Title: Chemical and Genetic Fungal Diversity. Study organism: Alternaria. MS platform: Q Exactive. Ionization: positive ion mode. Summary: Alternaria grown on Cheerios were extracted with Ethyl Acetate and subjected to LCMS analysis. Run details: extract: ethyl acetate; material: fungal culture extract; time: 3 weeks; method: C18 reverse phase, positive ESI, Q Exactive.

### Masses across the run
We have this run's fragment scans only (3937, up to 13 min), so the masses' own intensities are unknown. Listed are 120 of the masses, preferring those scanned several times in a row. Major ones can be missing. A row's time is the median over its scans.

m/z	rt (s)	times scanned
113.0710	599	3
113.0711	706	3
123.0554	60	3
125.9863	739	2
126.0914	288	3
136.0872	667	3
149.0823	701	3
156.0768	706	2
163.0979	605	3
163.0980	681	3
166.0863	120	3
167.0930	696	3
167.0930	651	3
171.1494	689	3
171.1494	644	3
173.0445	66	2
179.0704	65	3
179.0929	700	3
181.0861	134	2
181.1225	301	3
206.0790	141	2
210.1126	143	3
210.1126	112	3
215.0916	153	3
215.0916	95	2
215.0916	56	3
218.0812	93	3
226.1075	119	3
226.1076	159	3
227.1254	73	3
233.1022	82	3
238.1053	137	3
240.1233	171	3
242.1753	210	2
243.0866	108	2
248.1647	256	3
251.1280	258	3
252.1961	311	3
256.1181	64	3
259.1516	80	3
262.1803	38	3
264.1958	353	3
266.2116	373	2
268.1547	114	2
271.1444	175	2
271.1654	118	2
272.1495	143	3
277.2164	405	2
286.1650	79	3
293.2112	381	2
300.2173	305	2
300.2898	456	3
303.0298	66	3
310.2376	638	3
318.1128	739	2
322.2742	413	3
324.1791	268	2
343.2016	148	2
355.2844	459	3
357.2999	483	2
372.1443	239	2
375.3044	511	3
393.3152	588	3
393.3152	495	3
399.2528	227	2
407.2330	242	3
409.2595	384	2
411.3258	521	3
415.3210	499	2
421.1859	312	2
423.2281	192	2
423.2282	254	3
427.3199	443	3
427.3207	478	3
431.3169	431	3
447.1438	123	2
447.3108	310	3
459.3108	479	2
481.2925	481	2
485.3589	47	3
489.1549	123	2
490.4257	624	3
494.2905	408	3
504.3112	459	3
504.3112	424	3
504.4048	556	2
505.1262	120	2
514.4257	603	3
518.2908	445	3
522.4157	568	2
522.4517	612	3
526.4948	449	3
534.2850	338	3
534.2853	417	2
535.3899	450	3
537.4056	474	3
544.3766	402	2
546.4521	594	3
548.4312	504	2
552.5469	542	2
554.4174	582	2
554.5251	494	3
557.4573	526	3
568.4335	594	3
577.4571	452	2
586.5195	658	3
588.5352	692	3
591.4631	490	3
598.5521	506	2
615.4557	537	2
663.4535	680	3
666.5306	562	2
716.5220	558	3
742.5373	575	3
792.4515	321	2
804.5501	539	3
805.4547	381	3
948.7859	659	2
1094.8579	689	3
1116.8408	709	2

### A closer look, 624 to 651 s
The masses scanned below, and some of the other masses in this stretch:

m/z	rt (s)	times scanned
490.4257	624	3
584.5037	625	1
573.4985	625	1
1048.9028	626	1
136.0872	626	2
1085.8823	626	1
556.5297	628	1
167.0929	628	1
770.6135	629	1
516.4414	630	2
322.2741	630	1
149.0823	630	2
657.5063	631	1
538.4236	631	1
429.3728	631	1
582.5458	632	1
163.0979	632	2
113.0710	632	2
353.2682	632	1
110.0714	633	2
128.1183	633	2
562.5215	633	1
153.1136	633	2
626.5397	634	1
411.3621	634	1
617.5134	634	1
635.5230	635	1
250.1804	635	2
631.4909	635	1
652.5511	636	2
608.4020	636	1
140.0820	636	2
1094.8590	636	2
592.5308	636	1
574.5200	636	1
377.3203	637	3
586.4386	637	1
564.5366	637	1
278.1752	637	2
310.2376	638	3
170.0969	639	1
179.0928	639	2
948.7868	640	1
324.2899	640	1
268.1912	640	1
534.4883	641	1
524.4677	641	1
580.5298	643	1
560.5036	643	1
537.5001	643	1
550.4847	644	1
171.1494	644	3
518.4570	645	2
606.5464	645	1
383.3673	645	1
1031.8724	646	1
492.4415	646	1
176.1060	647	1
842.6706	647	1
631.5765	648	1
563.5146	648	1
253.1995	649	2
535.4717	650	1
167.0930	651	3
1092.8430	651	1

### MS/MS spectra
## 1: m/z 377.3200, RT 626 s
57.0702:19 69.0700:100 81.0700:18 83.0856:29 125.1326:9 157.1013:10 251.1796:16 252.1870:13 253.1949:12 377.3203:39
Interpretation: The ion is C28H41+. (p = 1.00) Class: Steroids and steroid derivatives.

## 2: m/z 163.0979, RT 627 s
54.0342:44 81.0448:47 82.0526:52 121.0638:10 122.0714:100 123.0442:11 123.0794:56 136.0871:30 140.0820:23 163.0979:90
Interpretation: The ion is C8H11N4+. (p = 1.00)

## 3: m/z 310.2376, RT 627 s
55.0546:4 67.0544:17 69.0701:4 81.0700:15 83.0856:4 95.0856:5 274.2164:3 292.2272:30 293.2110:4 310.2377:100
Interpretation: The ion is C18H32NO3+. (p = 1.00)

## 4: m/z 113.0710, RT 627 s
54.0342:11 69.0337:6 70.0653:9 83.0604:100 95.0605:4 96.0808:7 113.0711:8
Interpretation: The ion is C5H9N2O+. (p = 1.00)

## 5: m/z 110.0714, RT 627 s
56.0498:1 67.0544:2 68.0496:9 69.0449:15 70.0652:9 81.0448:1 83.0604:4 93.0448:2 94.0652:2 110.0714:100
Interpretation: The ion is C5H8N3+. (p = 1.00)

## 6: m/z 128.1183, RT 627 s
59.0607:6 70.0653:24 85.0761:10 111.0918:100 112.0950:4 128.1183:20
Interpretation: The ion is C6H14N3+. (p = 1.00).
Candidates for C6H13N3 [M+H]+, with the chance of each:
2-(2-methyl-4,5-dihydroimidazol-1-yl)ethanamine, CC1=NCCN1CCN (0.10)
something else (0.90)

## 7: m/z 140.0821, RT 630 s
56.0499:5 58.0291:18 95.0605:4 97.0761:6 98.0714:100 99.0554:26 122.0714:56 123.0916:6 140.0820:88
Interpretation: The ion is C6H10N3O+. (p = 0.99)

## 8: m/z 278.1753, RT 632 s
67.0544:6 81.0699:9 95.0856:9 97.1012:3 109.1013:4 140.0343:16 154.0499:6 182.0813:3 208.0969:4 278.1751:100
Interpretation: Likely formula C16H23NO3 ([M+H]+, ion C16H24NO3+). (p = 0.90).
Candidates for C16H23NO3 [M+H]+, with the chance of each:
Cordypyridone B, C=CC1(C)CC(C)CC(C)C1c1c(O)ccn(O)c1=O (0.33)
CC1CC(C)C2c3c(ccn(O)c3=O)OC(C)C2(C)C1 (0.16)
C=CCC1CC(C)CC(C)C1c1c(O)ccn(O)c1=O (0.12)
Hypocrellutin A, CC1CC(C)C2c3c(ccn(O)c3=O)OC(C)(C1)C2C (0.10)
something else (0.29)

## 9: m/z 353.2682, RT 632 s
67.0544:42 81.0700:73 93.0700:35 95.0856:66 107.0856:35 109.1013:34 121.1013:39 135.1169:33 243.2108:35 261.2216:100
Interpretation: The ion is C21H37O4+. (p = 1.00) Class: Fatty Acyls.

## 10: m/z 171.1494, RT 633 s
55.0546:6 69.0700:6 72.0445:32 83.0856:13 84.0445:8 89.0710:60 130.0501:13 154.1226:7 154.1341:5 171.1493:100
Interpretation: Likely formula C9H18N2O ([M+H]+, ion C9H19N2O+). (p = 0.91).
Candidates for C9H18N2O [M+H]+, with the chance of each:
3-Cyclohexyl-1,1-dimethylurea, CN(C)C(=O)NC1CCCCC1 (0.14)
something else (0.86)

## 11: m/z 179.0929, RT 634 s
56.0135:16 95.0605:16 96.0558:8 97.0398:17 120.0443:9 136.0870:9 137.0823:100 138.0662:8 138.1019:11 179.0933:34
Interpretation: The ion is C8H11N4O+. (p = 0.97)

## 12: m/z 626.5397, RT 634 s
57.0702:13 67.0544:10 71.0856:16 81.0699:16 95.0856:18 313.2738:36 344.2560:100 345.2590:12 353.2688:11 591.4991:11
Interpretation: Low-mass fragments fit 95.0856 C7H11+, 81.0699 C6H9+, 71.0856 C5H11+, 67.0544 C5H7+, 57.0702 C4H9+.

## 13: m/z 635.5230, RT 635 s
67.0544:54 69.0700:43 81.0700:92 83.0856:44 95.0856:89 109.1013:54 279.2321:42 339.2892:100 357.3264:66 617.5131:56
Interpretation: Mass differences fit H2O to 617.5131. Ion formula probably C39H71O6+.

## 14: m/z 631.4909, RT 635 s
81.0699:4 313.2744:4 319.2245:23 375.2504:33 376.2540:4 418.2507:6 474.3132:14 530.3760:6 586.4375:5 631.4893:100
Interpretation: Likely formula C37H68O6 ([M+Na]+, ion C37H68NaO6+). (p = 0.96) Class: Glycerolipids.

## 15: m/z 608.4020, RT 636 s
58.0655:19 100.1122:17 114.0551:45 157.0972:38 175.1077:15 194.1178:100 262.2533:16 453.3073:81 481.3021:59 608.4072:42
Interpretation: Likely formula C31H53N5O7 ([M+H]+, ion C31H54N5O7+). (p = 0.98). Class: Peptidomimetics.
Candidates for C31H53N5O7 [M+H]+, with the chance of each:
CCC(C)C1NC(=O)C2CCCN2C(=O)C(C(C)CC)OC(=O)CCNC(=O)C(C)N(C)C(=O)C(C(C)CC)N(C)C1=O (0.07)
CCC(C)C1N=C(O)C2CCCN2C(=O)C(CC(C)C)OC(=O)CCN=C(O)C(C)N(C)C(=O)C(C(C)CC)N(C)C1=O (0.06)
something else (0.87)

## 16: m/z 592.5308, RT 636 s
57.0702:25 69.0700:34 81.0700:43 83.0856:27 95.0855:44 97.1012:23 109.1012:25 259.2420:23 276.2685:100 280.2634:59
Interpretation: Ion formula probably C37H70NO4+. (p = 0.81)

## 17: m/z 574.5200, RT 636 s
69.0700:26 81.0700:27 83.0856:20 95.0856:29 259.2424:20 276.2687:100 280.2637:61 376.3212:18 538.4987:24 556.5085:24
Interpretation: Mass differences fit H2O to 556.5085, 2 H2O to 538.4987. Likely the lipid Cer 37:4;O2 (C37H67NO3, [M+H]+). (p = 0.79)

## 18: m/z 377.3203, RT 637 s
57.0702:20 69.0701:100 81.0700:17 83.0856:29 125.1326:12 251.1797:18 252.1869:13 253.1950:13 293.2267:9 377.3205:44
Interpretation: The ion is C28H41+. (p = 1.00) Class: Steroids and steroid derivatives.

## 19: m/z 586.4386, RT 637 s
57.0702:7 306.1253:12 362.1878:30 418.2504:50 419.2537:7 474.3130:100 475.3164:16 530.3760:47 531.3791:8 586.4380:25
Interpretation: Mass differences fit C4H8 to 530.3760. Likely formula C36H60NO3P ([M+H]+, ion C36H61NO3P+). (p = 0.83). Class: Benzene and substituted derivatives.
Candidates for C36H60NO3P [M+H]+, with the chance of each:
CCCCN(CCCC)P(=O)(Oc1ccc(C(C)(C)C)cc1C(C)(C)C)Oc1ccc(C(C)(C)C)cc1C(C)(C)C (in silico) (0.11)
CC(C)(C)c1cc(C(C)(C)C)c(OP(N)(=O)Oc2c(C(C)(C)C)cc(C(C)(C)C)cc2C(C)(C)C)c(C(C)(C)C)c1 (in silico) (0.03)
something else (0.86)

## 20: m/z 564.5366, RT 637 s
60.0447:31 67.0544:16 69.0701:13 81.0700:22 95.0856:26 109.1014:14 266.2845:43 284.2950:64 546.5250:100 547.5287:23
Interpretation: Mass differences fit H2O to 546.5250. Tentatively the lipid Cer 36:2;O2 (C36H69NO3, [M+H]+). (p = 0.62)

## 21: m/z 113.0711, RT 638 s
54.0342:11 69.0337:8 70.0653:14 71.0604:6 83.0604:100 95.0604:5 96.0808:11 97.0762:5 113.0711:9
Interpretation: The ion is C5H9N2O+. (p = 1.00)

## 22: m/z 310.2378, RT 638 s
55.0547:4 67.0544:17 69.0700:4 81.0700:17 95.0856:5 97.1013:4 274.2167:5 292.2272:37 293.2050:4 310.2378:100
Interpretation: The ion is C18H32NO3+. (p = 1.00)

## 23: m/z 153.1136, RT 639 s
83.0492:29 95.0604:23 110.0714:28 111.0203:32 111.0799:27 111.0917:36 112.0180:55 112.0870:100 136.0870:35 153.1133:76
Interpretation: The ion is C7H13N4+. (p = 0.97)

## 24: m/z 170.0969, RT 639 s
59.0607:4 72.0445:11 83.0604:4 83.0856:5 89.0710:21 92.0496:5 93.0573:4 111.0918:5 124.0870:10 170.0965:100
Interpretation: Mass differences fit C6H6 to 92.0496. Ion formula probably C12H12N+.

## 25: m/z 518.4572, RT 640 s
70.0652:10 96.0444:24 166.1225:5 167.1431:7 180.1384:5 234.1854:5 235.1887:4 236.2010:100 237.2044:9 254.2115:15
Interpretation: The ion is C33H60NO3+. (p = 0.98)

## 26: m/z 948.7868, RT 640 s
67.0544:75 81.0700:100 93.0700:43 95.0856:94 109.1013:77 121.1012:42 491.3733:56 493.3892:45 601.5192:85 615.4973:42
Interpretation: Ion formula probably C57H106NO9+.

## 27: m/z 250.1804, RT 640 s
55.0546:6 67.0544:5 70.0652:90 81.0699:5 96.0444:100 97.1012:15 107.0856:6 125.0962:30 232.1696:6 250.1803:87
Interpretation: Tentatively 1-(2,3-dihydro-1H-pyrrol-1-yl)-2-methyldec-8-ene-1,3-dione, CC=CCCCCC(=O)C(C)C(=O)N1C=CCC1 (C15H23NO2, [M+H]+). (p = 0.51).
Candidates for C15H23NO2 [M+H]+, with the chance of each:
1-(2,3-dihydro-1H-pyrrol-1-yl)-2-methyldec-8-ene-1,3-dione, CC=CCCCCC(=O)C(C)C(=O)N1C=CCC1 (0.51)
something else (0.49)

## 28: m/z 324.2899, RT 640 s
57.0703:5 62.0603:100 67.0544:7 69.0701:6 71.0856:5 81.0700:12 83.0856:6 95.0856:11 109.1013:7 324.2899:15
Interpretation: The ion is C20H38NO2+. (p = 1.00) Class: Organonitrogen compounds.

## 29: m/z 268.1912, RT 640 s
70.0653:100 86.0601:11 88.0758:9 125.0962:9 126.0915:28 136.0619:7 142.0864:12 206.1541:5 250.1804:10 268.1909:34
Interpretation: The ion is C15H26NO3+. (p = 1.00).
Candidates for C15H25NO3 [M+H]+, with the chance of each:
1-(2-hydroxypyrrolidin-1-yl)-2-methyldec-8-ene-1,3-dione, CC=CCCCCC(=O)C(C)C(=O)N1CCCC1O (0.08)
CC=CC(O)CCCC1OC2CCCN2C(=O)C1C (0.04)
something else (0.88)

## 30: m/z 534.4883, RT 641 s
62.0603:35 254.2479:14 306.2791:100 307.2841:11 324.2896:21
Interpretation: Likely formula C34H63NO3 ([M+H]+, ion C34H64NO3+). (p = 0.86). Class: Fatty Acyls.
Candidates for C34H63NO3 [M+H]+, with the chance of each:
CCCCCC=CCC=CCCCCCCCC(=O)NCCOC(=O)CCCCCCCCCCCCC (in silico) (0.17)
CCCCCC=CCC=CCCCCCCCC(=O)OCCNC(=O)CCCCCCCCCCCCC (in silico) (0.03)
something else (0.80)

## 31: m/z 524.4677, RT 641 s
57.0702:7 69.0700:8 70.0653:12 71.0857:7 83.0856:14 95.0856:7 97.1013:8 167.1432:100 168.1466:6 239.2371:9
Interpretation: Formula only (level 4): ion C32H62NO4+; adduct uncertain.

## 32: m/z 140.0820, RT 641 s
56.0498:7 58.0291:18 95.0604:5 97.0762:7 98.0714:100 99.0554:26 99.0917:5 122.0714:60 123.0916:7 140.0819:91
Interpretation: Likely formula C6H9N3O ([M+H]+, ion C6H10N3O+). (p = 0.84)

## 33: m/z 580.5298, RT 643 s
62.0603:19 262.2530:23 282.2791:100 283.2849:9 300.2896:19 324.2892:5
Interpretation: Likely formula C36H69NO4 ([M+H]+, ion C36H70NO4+). (p = 0.98)

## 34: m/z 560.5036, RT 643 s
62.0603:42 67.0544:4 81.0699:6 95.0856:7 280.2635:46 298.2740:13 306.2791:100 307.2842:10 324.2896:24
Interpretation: Ion formula probably C36H66NO3+. (p = 0.59)

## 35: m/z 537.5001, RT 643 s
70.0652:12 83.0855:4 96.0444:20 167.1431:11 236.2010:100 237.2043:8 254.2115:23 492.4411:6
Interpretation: Low-mass fragments fit 167.1431 C11H19O+, 96.0444 C5H6NO+, 70.0652 C4H8N+. Candidate ion formulas, none certain: C33H65N2O3+ 0.23.

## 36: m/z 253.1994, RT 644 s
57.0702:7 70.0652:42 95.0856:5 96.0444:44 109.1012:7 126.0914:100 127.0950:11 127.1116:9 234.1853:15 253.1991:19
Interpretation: The ion is C15H26NO2+. The selected precursor is its M+1 isotope peak. (p = 0.98)

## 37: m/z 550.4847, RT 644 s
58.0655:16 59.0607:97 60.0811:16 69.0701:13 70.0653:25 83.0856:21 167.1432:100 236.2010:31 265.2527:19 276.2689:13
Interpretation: Ion formula probably C34H64NO4+. A better scan would help confirm this. (p = 0.66)

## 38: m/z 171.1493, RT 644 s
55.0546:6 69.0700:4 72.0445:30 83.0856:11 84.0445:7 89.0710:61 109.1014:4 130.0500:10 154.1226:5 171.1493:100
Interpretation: Likely formula C9H18N2O ([M+H]+, ion C9H19N2O+). (p = 0.92).
Candidates for C9H18N2O [M+H]+, with the chance of each:
3-Cyclohexyl-1,1-dimethylurea, CN(C)C(=O)NC1CCCCC1 (0.14)
something else (0.86)

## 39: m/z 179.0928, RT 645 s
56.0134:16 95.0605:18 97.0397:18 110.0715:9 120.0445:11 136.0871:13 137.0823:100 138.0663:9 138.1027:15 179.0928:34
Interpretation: The ion is C8H11N4O+. (p = 0.97).
Candidates for C8H10N4O [M+H]+, with the chance of each:
5-methyl-3-[(5-methylpyrazol-1-yl)methyl]-1,2,4-oxadiazole, Cc1nc(Cn2nccc2C)no1 (0.15)
5-methyl-3-[(3-methylpyrazol-1-yl)methyl]-1,2,4-oxadiazole, Cc1ccn(Cc2noc(C)n2)n1 (0.05)
something else (0.80)

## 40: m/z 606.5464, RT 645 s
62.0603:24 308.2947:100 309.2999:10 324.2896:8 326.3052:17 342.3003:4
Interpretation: Ion formula probably C38H72NO4+. (p = 0.89)

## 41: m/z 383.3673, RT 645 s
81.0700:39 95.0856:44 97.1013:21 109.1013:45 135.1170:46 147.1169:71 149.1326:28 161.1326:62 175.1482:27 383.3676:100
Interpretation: The ion is C28H47+. (p = 1.00) Class: Steroids and steroid derivatives.

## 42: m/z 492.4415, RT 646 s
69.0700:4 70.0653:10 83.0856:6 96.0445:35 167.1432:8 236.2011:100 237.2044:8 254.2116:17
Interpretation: The ion is C31H58NO3+. (p = 0.98)

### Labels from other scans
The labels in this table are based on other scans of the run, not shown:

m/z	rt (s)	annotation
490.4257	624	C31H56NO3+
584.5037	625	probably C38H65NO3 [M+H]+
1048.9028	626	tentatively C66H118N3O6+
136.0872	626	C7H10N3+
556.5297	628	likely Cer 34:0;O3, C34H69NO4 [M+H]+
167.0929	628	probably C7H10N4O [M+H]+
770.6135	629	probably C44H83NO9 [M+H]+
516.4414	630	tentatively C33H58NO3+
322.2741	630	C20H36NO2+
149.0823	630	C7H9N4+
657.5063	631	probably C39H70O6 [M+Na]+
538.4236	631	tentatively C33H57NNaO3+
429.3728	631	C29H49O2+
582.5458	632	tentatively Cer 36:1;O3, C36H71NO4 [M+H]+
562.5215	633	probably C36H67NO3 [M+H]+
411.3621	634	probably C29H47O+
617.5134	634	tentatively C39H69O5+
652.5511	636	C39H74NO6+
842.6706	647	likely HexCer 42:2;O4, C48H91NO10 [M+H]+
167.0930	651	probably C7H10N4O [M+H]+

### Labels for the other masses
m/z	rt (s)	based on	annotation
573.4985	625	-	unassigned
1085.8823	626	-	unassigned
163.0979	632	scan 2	C8H11N4+
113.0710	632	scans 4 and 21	C5H9N2O+
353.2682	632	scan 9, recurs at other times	C21H37O4+ (perhaps background, or a peak's tail)
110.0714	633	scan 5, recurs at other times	C5H8N3+ (perhaps background, or a peak's tail)
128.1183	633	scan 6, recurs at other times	C6H14N3+ (perhaps background, or a peak's tail)
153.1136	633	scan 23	C7H13N4+
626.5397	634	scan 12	unassigned
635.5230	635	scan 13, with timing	probably [M+H]+ of the molecule that gives 657.5063 (C39H70O6)
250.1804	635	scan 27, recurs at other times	tentatively 1-(2,3-dihydro-1H-pyrrol-1-yl)-2-methyldec-8-ene-1,3-dione, C15H23NO2 [M+H]+ (perhaps background, or a peak's tail)
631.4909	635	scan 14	probably C37H68O6 [M+Na]+
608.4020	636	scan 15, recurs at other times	probably C31H53N5O7 [M+H]+ (perhaps background, or a peak's tail)
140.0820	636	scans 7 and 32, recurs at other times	probably C6H9N3O [M+H]+ (perhaps background, or a peak's tail)
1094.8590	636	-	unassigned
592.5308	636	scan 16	tentatively C37H70NO4+
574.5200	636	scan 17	likely Cer 37:4;O2, C37H67NO3 [M+H]+
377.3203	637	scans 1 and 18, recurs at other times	C28H41+ (perhaps background, or a peak's tail)
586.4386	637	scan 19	probably C36H60NO3P [M+H]+
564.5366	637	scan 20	tentatively Cer 36:2;O2, C36H69NO3 [M+H]+
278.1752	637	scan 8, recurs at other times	probably C16H23NO3 [M+H]+ (perhaps background, or a peak's tail)
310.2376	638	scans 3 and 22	C18H32NO3+
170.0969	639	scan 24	tentatively C12H12N+
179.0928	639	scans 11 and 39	C8H11N4O+
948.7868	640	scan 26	tentatively C57H106NO9+
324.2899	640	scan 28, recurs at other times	C20H38NO2+ (perhaps background, or a peak's tail)
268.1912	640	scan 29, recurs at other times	C15H26NO3+ (perhaps background, or a peak's tail)
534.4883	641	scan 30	probably C34H63NO3 [M+H]+
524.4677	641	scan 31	C32H62NO4+
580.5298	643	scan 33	probably C36H69NO4 [M+H]+
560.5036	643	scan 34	tentatively C36H66NO3+
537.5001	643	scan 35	unassigned
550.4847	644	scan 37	tentatively C34H64NO4+
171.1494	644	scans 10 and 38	probably C9H18N2O [M+H]+
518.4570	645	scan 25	C33H60NO3+
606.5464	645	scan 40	tentatively C38H72NO4+
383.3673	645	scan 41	C28H47+
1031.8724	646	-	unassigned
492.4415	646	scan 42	C31H58NO3+
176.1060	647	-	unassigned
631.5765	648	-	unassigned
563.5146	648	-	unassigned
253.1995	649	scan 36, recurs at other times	perhaps an isotope peak of C15H26NO2+ (perhaps background, or a peak's tail)
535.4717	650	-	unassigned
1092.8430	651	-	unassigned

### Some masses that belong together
- At 631 s, 2 masses probably come from one molecule, C39H70O6: 657.5063 [M+Na]+ and 635.5230 [M+H]+.